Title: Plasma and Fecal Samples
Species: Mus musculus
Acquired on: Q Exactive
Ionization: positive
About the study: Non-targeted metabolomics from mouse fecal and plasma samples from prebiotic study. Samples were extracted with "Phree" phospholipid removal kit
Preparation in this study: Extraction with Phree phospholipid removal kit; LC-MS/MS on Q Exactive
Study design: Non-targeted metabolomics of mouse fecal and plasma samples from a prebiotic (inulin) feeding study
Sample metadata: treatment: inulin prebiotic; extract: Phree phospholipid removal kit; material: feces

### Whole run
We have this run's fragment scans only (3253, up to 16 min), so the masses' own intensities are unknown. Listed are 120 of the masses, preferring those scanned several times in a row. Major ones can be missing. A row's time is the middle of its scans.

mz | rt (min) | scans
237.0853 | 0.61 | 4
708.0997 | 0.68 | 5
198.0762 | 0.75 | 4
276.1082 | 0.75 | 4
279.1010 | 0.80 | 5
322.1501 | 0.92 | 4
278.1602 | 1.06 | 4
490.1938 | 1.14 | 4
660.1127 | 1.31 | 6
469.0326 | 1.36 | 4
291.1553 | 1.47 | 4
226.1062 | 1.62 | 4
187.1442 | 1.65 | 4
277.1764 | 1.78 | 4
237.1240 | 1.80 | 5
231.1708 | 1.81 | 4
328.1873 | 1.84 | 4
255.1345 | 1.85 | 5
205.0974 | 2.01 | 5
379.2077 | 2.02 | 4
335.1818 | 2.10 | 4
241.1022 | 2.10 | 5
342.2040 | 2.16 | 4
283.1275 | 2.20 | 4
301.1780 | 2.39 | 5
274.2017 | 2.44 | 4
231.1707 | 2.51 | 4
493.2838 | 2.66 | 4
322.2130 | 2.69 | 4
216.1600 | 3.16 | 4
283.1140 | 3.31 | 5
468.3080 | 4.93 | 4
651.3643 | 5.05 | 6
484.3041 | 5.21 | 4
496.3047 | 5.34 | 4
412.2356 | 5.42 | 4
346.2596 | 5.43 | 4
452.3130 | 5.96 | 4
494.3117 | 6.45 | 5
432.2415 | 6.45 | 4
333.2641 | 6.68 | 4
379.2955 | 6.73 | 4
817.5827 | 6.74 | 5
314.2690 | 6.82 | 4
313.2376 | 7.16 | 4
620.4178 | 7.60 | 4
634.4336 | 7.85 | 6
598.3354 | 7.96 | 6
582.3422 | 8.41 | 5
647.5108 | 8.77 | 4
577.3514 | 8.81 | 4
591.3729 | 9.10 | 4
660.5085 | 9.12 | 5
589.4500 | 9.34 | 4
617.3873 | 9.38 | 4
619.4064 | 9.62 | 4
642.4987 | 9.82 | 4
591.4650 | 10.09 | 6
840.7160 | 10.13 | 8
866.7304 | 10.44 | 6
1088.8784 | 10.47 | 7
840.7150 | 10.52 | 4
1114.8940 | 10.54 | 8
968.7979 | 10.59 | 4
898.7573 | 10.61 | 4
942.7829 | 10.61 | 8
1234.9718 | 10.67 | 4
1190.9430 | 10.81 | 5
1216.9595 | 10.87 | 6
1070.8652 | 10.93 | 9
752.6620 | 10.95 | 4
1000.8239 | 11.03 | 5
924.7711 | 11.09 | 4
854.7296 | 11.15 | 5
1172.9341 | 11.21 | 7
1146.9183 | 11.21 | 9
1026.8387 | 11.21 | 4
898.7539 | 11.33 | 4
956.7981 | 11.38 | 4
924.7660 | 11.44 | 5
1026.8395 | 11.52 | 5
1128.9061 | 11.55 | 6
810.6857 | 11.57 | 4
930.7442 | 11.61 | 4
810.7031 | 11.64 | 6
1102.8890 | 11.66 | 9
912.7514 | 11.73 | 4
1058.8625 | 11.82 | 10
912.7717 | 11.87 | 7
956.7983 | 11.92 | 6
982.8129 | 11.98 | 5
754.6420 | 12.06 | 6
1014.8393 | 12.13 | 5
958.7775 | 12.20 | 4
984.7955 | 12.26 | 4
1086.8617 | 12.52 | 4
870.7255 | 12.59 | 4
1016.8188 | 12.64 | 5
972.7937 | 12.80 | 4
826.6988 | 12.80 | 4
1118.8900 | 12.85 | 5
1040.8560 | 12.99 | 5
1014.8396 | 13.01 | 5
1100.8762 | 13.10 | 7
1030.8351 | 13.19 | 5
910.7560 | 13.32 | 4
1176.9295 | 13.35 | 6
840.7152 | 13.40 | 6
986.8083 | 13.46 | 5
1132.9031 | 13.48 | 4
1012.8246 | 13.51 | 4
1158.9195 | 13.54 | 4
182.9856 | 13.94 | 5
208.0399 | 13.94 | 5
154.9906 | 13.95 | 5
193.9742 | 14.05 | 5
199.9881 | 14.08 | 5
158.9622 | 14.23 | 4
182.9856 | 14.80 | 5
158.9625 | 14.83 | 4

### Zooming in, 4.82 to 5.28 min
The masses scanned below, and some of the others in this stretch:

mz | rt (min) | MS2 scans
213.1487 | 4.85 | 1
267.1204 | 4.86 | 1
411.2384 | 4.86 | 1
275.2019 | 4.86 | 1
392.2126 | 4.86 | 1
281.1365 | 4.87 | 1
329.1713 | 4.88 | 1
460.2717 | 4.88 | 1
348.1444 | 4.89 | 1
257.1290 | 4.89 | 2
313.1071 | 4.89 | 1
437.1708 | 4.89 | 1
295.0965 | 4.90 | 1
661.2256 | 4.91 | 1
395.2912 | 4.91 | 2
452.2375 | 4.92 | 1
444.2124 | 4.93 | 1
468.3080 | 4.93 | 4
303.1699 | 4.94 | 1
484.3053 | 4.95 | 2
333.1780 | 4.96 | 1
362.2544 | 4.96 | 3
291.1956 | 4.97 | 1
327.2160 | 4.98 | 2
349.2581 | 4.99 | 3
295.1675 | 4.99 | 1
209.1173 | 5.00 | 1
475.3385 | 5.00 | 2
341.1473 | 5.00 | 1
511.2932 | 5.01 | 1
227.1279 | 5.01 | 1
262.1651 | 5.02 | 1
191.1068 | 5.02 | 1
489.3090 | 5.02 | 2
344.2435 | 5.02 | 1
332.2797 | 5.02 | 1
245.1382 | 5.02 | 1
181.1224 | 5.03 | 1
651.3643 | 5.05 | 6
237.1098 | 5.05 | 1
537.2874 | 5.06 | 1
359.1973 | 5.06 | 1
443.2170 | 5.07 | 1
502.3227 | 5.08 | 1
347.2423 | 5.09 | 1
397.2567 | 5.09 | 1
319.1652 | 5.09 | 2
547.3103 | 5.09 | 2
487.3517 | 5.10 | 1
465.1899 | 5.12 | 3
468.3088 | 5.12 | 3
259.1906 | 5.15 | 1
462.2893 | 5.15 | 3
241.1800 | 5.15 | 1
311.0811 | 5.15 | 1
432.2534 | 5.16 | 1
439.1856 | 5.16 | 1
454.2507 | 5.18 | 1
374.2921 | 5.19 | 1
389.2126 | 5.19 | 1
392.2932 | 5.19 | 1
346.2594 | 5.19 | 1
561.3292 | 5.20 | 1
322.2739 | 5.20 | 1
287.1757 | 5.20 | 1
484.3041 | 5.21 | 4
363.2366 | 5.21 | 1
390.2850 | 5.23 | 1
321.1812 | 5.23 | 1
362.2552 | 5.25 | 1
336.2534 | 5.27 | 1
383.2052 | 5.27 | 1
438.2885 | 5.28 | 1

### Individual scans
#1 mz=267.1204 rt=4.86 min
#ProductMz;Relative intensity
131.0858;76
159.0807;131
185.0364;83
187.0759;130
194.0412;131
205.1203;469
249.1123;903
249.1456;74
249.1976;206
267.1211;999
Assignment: Ion formula probably C12H20NaO5+.

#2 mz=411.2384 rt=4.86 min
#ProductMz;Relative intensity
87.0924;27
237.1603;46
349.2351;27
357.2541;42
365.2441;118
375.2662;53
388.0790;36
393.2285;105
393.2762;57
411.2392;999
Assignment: Neutral losses: H2O to 393.2285. Fragments with one fitting formula: 87.0924 C4H11N2+.

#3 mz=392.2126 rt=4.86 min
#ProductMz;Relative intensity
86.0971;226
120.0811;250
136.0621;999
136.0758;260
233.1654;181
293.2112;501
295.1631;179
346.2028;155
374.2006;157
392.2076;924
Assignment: Fragments with one fitting formula: 136.0621 C5H6N5+, 120.0811 C8H10N+, 86.0971 C5H12N+. Possible markers: 136.0621 (protonated adenine), 120.0811 (phenylalanine immonium), 86.0971 (leucine or isoleucine immonium).

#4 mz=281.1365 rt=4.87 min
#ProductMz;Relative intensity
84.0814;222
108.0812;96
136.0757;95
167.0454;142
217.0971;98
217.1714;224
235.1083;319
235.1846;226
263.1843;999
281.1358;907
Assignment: Fragments with one fitting formula: 108.0812 C7H10N+, 84.0814 C5H10N+. Possible markers: 84.0814 (lysine or pipecolate immonium).

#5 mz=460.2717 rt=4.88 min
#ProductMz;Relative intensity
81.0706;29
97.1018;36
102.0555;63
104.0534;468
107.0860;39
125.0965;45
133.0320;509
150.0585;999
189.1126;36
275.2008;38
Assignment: Ion formula probably C23H42NO6S+. Estimated probability 0.76. Likely class: Carboxylic acids and derivatives.
Annotated peaks: m/z 150.0585 C5H12NO2S+; m/z 133.0320 C5H9O2S+; m/z 125.0965 C8H13O+; m/z 104.0534 C4H10NS+; m/z 102.0555 C4H8NO2+

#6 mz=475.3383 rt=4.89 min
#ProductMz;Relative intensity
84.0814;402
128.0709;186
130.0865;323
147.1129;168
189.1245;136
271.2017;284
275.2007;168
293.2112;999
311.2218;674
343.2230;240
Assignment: Ion formula probably C24H47N2O7+. Estimated probability 0.59.
Annotated peaks: m/z 343.2230 C17H31N2O5+; m/z 311.2218 C18H31O4+; m/z 271.2017 C14H27N2O3+; m/z 189.1245 C8H17N2O3+; m/z 147.1129 C6H15N2O2+; m/z 130.0865 C6H12NO2+; m/z 128.0709 C6H10NO2+; m/z 84.0814 C5H10N+

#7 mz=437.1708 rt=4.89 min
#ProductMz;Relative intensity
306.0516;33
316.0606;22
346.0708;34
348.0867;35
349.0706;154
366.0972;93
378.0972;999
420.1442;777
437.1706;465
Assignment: Formula candidates: C24H25N2O6+, score 0.65; C16H29N4O8S+, score 0.31. Assuming C24H25N2O6+: fragment formulas: 420.1442 C24H22NO6+, 378.0972 C21H16NO6+, 366.0972 C20H16NO6+, 349.0706 C20H13O6+. Neutral losses: NH3 to 420.1442, C3H9N to 378.0972.

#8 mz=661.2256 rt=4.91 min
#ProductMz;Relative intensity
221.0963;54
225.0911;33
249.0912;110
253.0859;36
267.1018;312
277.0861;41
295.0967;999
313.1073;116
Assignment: Ion formula probably C36H37O12+. Estimated probability 0.66.
Annotated peaks: m/z 313.1073 C18H17O5+; m/z 295.0967 C18H15O4+; m/z 277.0861 C18H13O3+; m/z 267.1018 C17H15O3+; m/z 249.0912 C17H13O2+; m/z 221.0963 C16H13O+

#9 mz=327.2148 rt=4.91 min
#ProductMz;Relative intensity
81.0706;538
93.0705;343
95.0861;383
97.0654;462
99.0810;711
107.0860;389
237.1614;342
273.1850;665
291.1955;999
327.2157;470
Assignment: C18H31O5+; most likely C18H30O5 as [M+H]+. No structure assigned. Estimated probability 0.77.
Annotated peaks: m/z 327.2157 C18H31O5+ (precursor); m/z 291.1955 C18H27O3+ (2 H2O lost); m/z 273.1850 C18H25O2+ (3 H2O lost); m/z 107.0860 C8H11+; m/z 99.0810 C6H11O+; m/z 97.0654 C6H9O+; m/z 95.0861 C7H11+; m/z 93.0705 C7H9+; m/z 81.0706 C6H9+

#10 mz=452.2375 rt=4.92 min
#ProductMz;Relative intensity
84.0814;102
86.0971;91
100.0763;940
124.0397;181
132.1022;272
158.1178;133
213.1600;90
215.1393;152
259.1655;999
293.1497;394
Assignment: Ion formula probably C22H34N3O7+. Estimated probability 0.56.
Annotated peaks: m/z 293.1497 C15H21N2O4+; m/z 259.1655 C12H23N2O4+; m/z 215.1393 C10H19N2O3+; m/z 213.1600 C11H21N2O2+; m/z 158.1178 C8H16NO2+; m/z 132.1022 C6H14NO2+; m/z 124.0397 C6H6NO2+; m/z 100.0763 C5H10NO+; m/z 86.0971 C5H12N+; m/z 84.0814 C5H10N+

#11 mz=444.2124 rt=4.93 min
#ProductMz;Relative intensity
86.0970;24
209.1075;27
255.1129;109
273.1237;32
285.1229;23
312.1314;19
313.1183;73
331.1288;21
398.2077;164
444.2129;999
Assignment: [M+H]+ of C23H29N3O6; a weak lead is CC(C)CC(NC(Cc1cncn1C(Cc1ccccc1)C1=COCO1)C(=O)O)C(=O)O or something close to it. Estimated probability 0.50. Likely class: Carboxylic acids and derivatives.
Annotated peaks: m/z 444.2129 C23H30N3O6+ (precursor); m/z 398.2077 C22H28N3O4+ (CH2O2 lost); m/z 331.1288 C17H19N2O5+; m/z 313.1183 C17H17N2O4+; m/z 312.1314 C14H20N2O6+•; m/z 285.1229 C16H17N2O3+; m/z 273.1237 C15H17N2O3+; m/z 255.1129 C15H15N2O2+; m/z 209.1075 C14H13N2+; m/z 86.0970 C5H12N+

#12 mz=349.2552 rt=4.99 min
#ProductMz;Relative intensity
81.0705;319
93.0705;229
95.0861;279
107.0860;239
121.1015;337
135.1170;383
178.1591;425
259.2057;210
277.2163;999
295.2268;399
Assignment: Fragments with one fitting formula: 135.1170 C10H15+, 107.0860 C8H11+, 95.0861 C7H11+, 93.0705 C7H9+, 81.0705 C6H9+.

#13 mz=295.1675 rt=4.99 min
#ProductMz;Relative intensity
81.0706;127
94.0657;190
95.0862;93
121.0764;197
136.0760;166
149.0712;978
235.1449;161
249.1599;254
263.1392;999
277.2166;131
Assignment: Fragments with one fitting formula: 121.0764 C7H9N2+, 95.0862 C7H11+, 94.0657 C6H8N+, 81.0706 C6H9+.

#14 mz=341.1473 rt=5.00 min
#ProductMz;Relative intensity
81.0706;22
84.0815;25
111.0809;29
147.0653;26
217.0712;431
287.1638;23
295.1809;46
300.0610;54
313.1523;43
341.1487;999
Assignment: Ion formula probably C17H22N2NaO4+. Estimated probability 0.54.
Annotated peaks: m/z 341.1487 C17H22N2NaO4+ (precursor); m/z 313.1523 C16H22N2NaO3+ (CO lost); m/z 217.0712 C10H12NNaO3+•; m/z 147.0653 C6H11O4+; m/z 111.0809 C7H11O+; m/z 84.0815 C5H10N+; m/z 81.0706 C6H9+

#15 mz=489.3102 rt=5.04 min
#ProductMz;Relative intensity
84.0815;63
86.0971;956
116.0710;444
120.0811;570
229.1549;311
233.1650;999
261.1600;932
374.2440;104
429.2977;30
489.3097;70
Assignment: C26H41N4O5+; most likely C26H40N4O5 as [M+H]+. No structure assigned. Estimated probability 0.99. Likely class: Polypeptides.
Annotated peaks: m/z 489.3097 C26H41N4O5+ (precursor); m/z 374.2440 C21H32N3O3+; m/z 261.1600 C15H21N2O2+; m/z 233.1650 C14H21N2O+; m/z 229.1549 C11H21N2O3+; m/z 120.0811 C8H10N+; m/z 116.0710 C5H10NO2+; m/z 86.0971 C5H12N+; m/z 84.0815 C5H10N+
Possible structures for C26H40N4O5 [M+H]+ (probability): CCC(C)C(N)C(=O)NC(Cc1ccccc1)C(=O)NC(C(=O)N1CCCC1C(=O)O)C(C)CC (in silico): 9%; CCC(C)C(N)C(=O)NC(Cc1ccccc1)C(=O)NC(CC(C)C)C(=O)N1CCCC1C(=O)O (in silico): 3%; CCC(C)C(NC(=O)C(Cc1ccccc1)NC(=O)C(N)CC(C)C)C(=O)N1CCCC1C(=O)O (in silico): 3%; none of these: 85%

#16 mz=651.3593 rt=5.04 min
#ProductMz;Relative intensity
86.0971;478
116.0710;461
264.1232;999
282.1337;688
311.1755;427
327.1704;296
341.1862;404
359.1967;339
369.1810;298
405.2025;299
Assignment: C32H51N4O10+; most likely C32H50N4O10 as [M+H]+. No structure assigned. Estimated probability 0.88. Likely class: Carboxylic acids and derivatives.
Annotated peaks: m/z 405.2025 C21H29N2O6+; m/z 369.1810 C21H25N2O4+; m/z 359.1967 C20H27N2O4+; m/z 341.1862 C20H25N2O3+; m/z 327.1704 C19H23N2O3+; m/z 311.1755 C19H23N2O2+; m/z 282.1337 C14H20NO5+; m/z 264.1232 C14H18NO4+; m/z 116.0710 C5H10NO2+; m/z 86.0971 C5H12N+

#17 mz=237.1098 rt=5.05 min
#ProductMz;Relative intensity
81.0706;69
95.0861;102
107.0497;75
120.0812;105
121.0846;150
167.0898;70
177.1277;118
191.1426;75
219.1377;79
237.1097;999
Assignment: Fragments with one fitting formula: 120.0812 C8H10N+, 95.0861 C7H11+, 81.0706 C6H9+. Possible markers: 120.0812 (phenylalanine immonium).

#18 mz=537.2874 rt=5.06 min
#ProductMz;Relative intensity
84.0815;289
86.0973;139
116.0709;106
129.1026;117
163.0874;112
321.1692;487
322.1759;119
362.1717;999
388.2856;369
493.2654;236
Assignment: Fragments with one fitting formula: 129.1026 C6H13N2O+, 116.0709 C5H10NO2+, 86.0973 C5H12N+, 84.0815 C5H10N+. Possible markers: 84.0815 (lysine or pipecolate immonium).

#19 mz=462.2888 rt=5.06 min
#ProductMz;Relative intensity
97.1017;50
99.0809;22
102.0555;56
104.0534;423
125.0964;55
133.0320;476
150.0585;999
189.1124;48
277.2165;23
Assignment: Ion formula probably C23H44NO6S+. Estimated probability 0.72.
Annotated peaks: m/z 189.1124 C9H17O4+; m/z 150.0585 C5H12NO2S+; m/z 133.0320 C5H9O2S+; m/z 125.0964 C8H13O+; m/z 104.0534 C4H10NS+; m/z 102.0555 C4H8NO2+; m/z 97.1017 C7H13+

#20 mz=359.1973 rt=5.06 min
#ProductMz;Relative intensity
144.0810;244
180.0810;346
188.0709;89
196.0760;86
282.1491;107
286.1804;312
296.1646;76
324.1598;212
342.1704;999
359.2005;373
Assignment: C20H27N2O4+; most likely C20H26N2O4 as [M+H]+. No structure assigned. Estimated probability 0.85.
Annotated peaks: m/z 359.2005 C20H27N2O4+ (precursor); m/z 342.1704 C20H24NO4+ (NH3 lost); m/z 324.1598 C20H22NO3+ (H2O + NH3 lost); m/z 296.1646 C19H22NO2+ (CH5NO2 lost); m/z 286.1804 C18H24NO2+ (C2H3NO2 lost); m/z 282.1491 C18H20NO2+ (C2H7NO2 lost); m/z 196.0760 C13H10NO+; m/z 188.0709 C11H10NO2+; m/z 180.0810 C13H10N+; m/z 144.0810 C10H10N+
Possible structures for C20H26N2O4 [M+H]+ (probability): O=C(O)CCCCCCCC1NC(C(=O)O)Cc2c1[nH]c1ccccc21 (in silico): 17%; none of these: 83%

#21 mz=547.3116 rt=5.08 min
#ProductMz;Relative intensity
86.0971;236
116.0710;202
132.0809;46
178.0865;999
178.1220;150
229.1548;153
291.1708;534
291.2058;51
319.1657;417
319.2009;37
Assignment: C28H43N4O7+; most likely C28H42N4O7 as [M+H]+. No structure assigned. Estimated probability 0.94.
Annotated peaks: m/z 319.1657 C17H23N2O4+; m/z 291.1708 C16H23N2O3+; m/z 229.1548 C11H21N2O3+; m/z 178.1220 C9H14N4+•; m/z 178.0865 C10H12NO2+; m/z 132.0809 C9H10N+; m/z 116.0710 C5H10NO2+; m/z 86.0971 C5H12N+

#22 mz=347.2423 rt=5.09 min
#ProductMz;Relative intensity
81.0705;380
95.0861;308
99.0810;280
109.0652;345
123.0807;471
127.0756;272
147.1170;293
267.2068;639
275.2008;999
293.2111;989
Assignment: Neutral losses: 3 H2O to 293.2111. Fragments with one fitting formula: 147.1170 C11H15+, 127.0756 C7H11O2+, 123.0807 C8H11O+, 109.0652 C7H9O+, 99.0810 C6H11O+, 95.0861 C7H11+, 81.0705 C6H9+.

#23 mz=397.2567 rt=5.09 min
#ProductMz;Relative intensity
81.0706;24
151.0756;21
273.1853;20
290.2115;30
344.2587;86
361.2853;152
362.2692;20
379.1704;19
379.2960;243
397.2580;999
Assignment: Ion formula probably C20H38NaO6+. Another ion of the same compound would help confirm this.

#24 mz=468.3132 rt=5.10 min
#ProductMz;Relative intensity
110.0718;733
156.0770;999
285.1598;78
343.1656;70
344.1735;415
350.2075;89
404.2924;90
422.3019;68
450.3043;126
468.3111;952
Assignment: Neutral losses: H2O to 450.3043. Fragments with one fitting formula: 156.0770 C6H10N3O2+.

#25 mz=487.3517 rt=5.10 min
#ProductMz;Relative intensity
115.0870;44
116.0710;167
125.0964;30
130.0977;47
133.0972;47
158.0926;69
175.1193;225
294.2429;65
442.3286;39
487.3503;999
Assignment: Formula candidates: C24H47N4O6+, score 0.20. Fragments with one fitting formula: 158.0926 C6H12N3O2+, 133.0972 C5H13N2O2+, 130.0977 C5H12N3O+, 125.0964 C8H13O+, 116.0710 C5H10NO2+, 115.0870 C5H11N2O+.

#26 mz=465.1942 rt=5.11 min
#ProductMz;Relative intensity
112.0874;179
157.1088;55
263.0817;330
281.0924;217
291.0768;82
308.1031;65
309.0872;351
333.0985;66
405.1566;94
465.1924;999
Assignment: Fragments with one fitting formula: 157.1088 C6H13N4O+.

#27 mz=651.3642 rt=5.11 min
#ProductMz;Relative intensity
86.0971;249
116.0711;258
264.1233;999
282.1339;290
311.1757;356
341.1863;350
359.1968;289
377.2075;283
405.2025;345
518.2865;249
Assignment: C32H51N4O10+; most likely C32H50N4O10 as [M+H]+. No structure assigned. Estimated probability 0.88. Likely class: Carboxylic acids and derivatives.
Annotated peaks: m/z 518.2865 C27H40N3O7+; m/z 405.2025 C21H29N2O6+; m/z 377.2075 C20H29N2O5+; m/z 359.1968 C20H27N2O4+; m/z 341.1863 C20H25N2O3+; m/z 311.1757 C19H23N2O2+; m/z 282.1339 C14H20NO5+; m/z 264.1233 C14H18NO4+; m/z 116.0711 C5H10NO2+; m/z 86.0971 C5H12N+

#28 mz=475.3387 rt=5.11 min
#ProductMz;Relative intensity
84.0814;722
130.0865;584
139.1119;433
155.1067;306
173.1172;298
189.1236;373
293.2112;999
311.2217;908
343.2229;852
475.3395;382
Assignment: Ion formula probably C24H47N2O7+. Estimated probability 0.59.
Annotated peaks: m/z 475.3395 C24H47N2O7+ (precursor); m/z 343.2229 C17H31N2O5+; m/z 311.2217 C18H31O4+; m/z 189.1236 C8H17N2O3+; m/z 173.1172 C9H17O3+; m/z 155.1067 C9H15O2+; m/z 139.1119 C9H15O+; m/z 130.0865 C6H12NO2+; m/z 84.0814 C5H10N+

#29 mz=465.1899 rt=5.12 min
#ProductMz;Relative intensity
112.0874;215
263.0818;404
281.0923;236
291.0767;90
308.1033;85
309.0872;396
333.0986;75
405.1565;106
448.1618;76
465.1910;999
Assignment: Unassigned.

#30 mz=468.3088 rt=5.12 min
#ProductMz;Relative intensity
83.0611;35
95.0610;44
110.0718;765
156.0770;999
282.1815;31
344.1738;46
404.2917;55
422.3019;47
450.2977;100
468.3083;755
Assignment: C24H42N3O6+; most likely C24H41N3O6 as [M+H]+. No structure assigned. Estimated probability 0.96. Likely class: Carboxylic acids and derivatives.
Annotated peaks: m/z 468.3083 C24H42N3O6+ (precursor); m/z 450.2977 C24H40N3O5+ (H2O lost); m/z 422.3019 C23H40N3O4+ (CH2O2 lost); m/z 404.2917 C23H38N3O3+ (CH2O2 + H2O lost); m/z 156.0770 C6H10N3O2+; m/z 110.0718 C5H8N3+; m/z 95.0610 C5H7N2+

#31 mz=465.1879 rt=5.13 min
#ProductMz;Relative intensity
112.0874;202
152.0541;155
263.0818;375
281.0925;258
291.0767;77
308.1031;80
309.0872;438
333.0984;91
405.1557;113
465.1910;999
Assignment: No confident match or formula.

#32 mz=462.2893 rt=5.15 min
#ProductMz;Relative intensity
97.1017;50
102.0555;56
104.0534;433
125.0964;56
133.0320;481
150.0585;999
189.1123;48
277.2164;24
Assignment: Ion formula probably C23H44NO6S+. Estimated probability 0.72.
Annotated peaks: m/z 189.1123 C9H17O4+; m/z 150.0585 C5H12NO2S+; m/z 133.0320 C5H9O2S+; m/z 125.0964 C8H13O+; m/z 104.0534 C4H10NS+; m/z 102.0555 C4H8NO2+; m/z 97.1017 C7H13+

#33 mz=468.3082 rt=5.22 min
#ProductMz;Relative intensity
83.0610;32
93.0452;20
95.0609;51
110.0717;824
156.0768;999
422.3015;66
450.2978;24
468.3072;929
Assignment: C24H42N3O6+; most likely C24H41N3O6 as [M+H]+. No structure assigned. Estimated probability 0.97. Likely class: Carboxylic acids and derivatives.
Annotated peaks: m/z 468.3072 C24H42N3O6+ (precursor); m/z 422.3015 C23H40N3O4+ (CH2O2 lost); m/z 156.0768 C6H10N3O2+; m/z 110.0717 C5H8N3+; m/z 95.0609 C5H7N2+

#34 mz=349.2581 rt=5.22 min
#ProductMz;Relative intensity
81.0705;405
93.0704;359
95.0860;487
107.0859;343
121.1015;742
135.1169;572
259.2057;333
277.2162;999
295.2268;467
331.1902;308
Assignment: Neutral losses: 3 H2O to 295.2268. Fragments with one fitting formula: 135.1169 C10H15+, 107.0859 C8H11+, 95.0860 C7H11+, 93.0704 C7H9+, 81.0705 C6H9+.

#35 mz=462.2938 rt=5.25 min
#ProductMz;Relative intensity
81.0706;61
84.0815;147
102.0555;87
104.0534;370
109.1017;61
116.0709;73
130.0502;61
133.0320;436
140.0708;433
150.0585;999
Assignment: Fragments with one fitting formula: 140.0708 C7H10NO2+, 130.0502 C5H8NO3+, 116.0709 C5H10NO2+, 109.1017 C8H13+, 102.0555 C4H8NO2+, 84.0815 C5H10N+, 81.0706 C6H9+.

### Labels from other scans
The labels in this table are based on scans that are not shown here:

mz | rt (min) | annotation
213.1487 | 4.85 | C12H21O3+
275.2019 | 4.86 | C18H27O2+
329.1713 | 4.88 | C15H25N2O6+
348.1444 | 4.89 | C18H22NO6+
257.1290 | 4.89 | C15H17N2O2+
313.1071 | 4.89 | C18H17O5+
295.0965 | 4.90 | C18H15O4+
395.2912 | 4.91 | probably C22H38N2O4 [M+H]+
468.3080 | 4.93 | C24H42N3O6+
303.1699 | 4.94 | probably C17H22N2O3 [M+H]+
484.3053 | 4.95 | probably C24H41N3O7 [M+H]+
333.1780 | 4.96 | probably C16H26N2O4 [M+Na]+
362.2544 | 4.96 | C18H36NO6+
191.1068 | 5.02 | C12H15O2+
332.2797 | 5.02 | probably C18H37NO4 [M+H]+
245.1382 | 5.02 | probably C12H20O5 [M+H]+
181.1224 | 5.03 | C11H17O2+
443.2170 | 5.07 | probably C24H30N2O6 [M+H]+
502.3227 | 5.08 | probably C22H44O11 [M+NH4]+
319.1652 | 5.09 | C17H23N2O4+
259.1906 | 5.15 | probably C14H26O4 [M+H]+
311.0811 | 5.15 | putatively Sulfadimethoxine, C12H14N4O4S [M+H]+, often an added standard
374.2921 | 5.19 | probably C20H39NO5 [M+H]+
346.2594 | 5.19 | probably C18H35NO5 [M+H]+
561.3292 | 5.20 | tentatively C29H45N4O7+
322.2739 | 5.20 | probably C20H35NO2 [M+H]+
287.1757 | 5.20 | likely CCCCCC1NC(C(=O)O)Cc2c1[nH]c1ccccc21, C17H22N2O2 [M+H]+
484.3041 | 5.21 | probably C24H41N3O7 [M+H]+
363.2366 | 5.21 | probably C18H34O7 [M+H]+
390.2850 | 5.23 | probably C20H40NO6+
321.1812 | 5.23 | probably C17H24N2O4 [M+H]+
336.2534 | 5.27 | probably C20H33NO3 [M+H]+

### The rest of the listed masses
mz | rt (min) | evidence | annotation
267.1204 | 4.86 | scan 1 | tentatively C12H20NaO5+
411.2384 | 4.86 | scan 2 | not assigned
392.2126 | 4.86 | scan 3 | not assigned
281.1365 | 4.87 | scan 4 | not assigned
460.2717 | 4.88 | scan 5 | tentatively C23H42NO6S+
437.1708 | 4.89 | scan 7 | not assigned
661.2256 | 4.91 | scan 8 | tentatively C36H37O12+
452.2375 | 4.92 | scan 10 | tentatively C22H34N3O7+
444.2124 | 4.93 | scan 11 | tentatively CC(C)CC(NC(Cc1cncn1C(Cc1ccccc1)C1=COCO1)C(=O)O)C(=O)O or an isomer, C23H29N3O6 [M+H]+
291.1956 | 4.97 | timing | probably [M+H-2H2O]+ of the molecule that gives 327.2160 (C18H30O5)
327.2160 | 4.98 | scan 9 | probably C18H30O5 [M+H]+
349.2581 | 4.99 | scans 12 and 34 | not assigned
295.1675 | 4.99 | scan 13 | not assigned
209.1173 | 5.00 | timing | probably [M+H-2H2O]+ of the molecule that gives 245.1382 (C12H20O5)
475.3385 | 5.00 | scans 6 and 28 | tentatively C24H47N2O7+
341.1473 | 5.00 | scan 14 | tentatively C17H22N2NaO4+
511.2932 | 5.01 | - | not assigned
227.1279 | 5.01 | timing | probably [M+H-H2O]+ of the molecule that gives 245.1382 (C12H20O5)
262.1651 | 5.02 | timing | probably [M+NH4]+ of the molecule that gives 245.1382 (C12H20O5)
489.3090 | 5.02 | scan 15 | probably C26H40N4O5 [M+H]+
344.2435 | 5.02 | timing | probably [M+NH4]+ of the molecule that gives 327.2160 (C18H30O5)
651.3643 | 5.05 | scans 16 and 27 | probably C32H50N4O10 [M+H]+
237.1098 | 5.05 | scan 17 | not assigned
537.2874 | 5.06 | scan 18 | not assigned
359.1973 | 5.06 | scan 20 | probably C20H26N2O4 [M+H]+
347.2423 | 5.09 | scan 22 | not assigned
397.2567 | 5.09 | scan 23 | tentatively C20H38NaO6+
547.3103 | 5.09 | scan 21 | probably C28H42N4O7 [M+H]+
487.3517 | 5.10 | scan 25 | not assigned
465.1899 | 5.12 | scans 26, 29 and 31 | not assigned
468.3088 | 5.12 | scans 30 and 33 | probably C24H41N3O6 [M+H]+
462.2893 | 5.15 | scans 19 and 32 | tentatively C23H44NO6S+
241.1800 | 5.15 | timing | probably [M+H-H2O]+ of the molecule that gives 259.1906 (C14H26O4)
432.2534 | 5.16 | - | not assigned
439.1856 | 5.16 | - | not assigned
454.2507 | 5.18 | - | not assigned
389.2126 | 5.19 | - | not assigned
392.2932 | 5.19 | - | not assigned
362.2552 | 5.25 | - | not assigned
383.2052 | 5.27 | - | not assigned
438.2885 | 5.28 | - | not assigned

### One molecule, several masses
- At 4.98 min, 3 masses probably come from one molecule, C18H30O5: 327.2160 [M+H]+, 344.2435 [M+NH4]+ and 291.1956 [M+H-2H2O]+.
- At 5.02 min, 4 masses probably come from one molecule, C12H20O5: 245.1382 [M+H]+, 262.1651 [M+NH4]+, 227.1279 [M+H-H2O]+ and 209.1173 [M+H-2H2O]+.
- At 5.15 min, 2 masses probably come from one molecule, C14H26O4: 259.1906 [M+H]+ and 241.1800 [M+H-H2O]+.